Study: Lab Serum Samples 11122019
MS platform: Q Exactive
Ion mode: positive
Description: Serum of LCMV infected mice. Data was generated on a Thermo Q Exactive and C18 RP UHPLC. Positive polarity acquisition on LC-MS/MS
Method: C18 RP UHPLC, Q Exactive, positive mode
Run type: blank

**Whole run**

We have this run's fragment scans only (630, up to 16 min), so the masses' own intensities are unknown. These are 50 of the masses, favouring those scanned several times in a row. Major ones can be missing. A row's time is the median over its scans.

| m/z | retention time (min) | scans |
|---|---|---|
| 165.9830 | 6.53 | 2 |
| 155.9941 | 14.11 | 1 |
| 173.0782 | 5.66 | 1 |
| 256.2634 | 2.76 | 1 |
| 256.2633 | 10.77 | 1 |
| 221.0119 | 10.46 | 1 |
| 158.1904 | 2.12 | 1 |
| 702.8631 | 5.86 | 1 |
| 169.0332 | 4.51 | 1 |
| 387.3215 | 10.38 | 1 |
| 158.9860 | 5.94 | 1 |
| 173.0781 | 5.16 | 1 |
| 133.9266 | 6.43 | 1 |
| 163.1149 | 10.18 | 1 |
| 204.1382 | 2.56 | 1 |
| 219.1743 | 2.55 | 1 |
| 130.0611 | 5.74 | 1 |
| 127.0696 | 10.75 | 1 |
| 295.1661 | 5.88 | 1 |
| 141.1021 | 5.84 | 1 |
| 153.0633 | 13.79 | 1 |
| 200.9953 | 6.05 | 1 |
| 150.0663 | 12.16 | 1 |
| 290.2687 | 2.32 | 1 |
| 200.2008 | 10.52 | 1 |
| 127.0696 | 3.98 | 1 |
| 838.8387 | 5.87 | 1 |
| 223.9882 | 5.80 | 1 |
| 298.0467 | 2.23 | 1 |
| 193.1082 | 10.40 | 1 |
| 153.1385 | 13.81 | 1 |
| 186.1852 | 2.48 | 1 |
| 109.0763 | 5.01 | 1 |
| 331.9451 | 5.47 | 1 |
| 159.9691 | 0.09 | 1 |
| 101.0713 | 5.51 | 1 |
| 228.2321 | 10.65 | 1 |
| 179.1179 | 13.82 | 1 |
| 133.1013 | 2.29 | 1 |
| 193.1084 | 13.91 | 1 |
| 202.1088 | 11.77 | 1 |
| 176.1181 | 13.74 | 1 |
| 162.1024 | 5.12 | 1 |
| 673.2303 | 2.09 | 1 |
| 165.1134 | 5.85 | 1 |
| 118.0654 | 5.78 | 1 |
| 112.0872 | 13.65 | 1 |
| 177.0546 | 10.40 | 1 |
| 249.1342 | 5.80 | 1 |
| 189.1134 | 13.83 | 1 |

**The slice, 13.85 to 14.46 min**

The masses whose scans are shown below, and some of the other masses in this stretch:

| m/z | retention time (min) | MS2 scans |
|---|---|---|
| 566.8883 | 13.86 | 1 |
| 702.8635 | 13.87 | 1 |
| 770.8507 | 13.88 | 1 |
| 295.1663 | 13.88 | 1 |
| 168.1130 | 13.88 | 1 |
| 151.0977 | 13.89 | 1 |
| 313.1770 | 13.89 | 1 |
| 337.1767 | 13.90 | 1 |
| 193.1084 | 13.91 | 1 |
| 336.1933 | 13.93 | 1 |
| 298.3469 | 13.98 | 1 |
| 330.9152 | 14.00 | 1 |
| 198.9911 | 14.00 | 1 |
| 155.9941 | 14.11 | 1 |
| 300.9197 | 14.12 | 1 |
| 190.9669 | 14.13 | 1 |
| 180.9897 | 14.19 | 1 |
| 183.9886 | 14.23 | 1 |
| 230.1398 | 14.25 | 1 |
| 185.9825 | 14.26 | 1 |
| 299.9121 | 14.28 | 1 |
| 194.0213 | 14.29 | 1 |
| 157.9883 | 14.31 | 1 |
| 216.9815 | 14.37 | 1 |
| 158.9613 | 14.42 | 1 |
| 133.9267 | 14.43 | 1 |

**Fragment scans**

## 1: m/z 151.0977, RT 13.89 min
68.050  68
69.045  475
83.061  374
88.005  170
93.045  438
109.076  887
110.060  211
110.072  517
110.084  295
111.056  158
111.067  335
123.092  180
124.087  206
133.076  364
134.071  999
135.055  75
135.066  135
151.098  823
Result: The ion is C7H11N4+. (p = 0.99).
Annotated peaks:
- 68.050 C4H6N+
- 69.045 C3H5N2+
- 83.061 C4H7N2+
- 93.045 C5H5N2+
- 109.076 C6H9N2+
- 110.072 C5H8N3+
- 111.067 C4H7N4+
- 124.087 C6H10N3+
- 134.071 C7H8N3+
- 135.066 C6H7N4+
- 151.098 precursor

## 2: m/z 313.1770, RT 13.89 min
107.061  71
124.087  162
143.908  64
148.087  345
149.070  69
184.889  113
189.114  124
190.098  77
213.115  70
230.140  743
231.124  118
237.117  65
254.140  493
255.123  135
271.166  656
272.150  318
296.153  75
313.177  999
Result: The ion is C16H21N6O+. This ion alone may not settle the call. (p = 0.93).
Annotated peaks:
- 107.061 C6H7N2+
- 124.087 C6H10N3+
- 148.087 C8H10N3+
- 149.070 C8H9N2O+
- 189.114 C10H13N4+
- 190.098 C10H12N3O+
- 213.115 C12H13N4+
- 230.140 C12H16N5+
- 231.124 C12H15N4O+
- 254.140 C14H16N5+
- 271.166 C14H19N6+
- 313.177 precursor

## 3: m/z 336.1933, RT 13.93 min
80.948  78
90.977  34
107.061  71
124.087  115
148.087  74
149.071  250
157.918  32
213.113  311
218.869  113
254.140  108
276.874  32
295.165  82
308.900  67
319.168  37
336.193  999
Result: The ion is C18H22N7+. This ion alone may not settle the call. (p = 0.91).
Annotated peaks:
- 107.061 C6H7N2+
- 124.087 C6H10N3+
- 148.087 C8H10N3+
- 149.071 C6H7N5+•
- 213.113 C12H13N4+
- 254.140 C14H16N5+
- 319.168 C18H19N6+
- 336.193 precursor

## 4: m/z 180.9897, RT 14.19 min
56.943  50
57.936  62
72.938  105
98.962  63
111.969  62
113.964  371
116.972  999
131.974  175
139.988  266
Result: Reads as inorganic or metal-containing ion. (p = 0.80)

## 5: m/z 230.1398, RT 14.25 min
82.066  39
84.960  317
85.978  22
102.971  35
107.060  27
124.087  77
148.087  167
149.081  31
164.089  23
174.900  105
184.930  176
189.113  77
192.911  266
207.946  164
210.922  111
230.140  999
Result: Tentative composition C12H16N5+. The call may need more than this one scan.

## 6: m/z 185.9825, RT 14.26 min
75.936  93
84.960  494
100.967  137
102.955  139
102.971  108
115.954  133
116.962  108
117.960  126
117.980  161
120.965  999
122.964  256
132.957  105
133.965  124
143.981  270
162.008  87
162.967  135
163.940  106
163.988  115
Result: Reads as inorganic or metal-containing ion. (p = 0.80)

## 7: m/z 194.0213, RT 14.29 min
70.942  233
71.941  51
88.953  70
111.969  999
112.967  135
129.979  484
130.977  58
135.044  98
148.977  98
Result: Reads as inorganic or metal-containing ion. (p = 0.80)

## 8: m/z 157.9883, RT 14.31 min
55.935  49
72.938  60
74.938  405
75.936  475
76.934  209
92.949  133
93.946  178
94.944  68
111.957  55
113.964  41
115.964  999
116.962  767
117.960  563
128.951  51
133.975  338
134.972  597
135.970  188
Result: Reads as inorganic or metal-containing ion. (p = 0.80)

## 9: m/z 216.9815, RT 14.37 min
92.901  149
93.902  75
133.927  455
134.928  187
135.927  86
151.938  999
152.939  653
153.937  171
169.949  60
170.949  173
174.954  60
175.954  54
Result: Reads as inorganic or metal-containing ion. (p = 0.80)

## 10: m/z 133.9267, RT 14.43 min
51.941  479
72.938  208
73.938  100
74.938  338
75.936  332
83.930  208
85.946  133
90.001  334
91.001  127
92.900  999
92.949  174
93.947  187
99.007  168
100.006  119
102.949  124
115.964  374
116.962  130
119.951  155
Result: Reads as inorganic or metal-containing ion. (p = 0.80)

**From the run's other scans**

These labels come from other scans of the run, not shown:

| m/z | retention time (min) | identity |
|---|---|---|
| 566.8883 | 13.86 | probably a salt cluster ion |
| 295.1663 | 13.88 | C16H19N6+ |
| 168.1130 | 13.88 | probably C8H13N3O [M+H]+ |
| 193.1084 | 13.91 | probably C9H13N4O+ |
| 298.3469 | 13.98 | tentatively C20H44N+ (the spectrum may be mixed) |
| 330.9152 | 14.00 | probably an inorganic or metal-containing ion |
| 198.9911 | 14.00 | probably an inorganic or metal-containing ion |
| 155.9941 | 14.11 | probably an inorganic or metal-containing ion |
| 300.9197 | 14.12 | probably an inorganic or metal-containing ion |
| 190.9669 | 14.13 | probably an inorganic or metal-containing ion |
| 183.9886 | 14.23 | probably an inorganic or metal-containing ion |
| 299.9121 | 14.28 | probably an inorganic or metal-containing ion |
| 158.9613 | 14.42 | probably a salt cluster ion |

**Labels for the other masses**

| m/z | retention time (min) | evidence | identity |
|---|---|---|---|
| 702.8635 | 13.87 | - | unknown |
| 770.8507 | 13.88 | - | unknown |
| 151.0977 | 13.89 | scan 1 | C7H11N4+ |
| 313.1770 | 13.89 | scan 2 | probably C16H21N6O+ |
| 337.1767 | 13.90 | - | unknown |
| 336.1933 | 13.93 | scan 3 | probably C18H22N7+ |
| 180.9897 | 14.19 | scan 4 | probably an inorganic or metal-containing ion |
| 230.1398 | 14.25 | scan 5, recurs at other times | tentatively C12H16N5+ (perhaps background, or a peak's tail) |
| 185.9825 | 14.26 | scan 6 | probably an inorganic or metal-containing ion |
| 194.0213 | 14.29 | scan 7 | probably an inorganic or metal-containing ion |
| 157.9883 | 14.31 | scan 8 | probably an inorganic or metal-containing ion |
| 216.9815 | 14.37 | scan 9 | probably an inorganic or metal-containing ion |
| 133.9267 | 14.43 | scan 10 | probably an inorganic or metal-containing ion |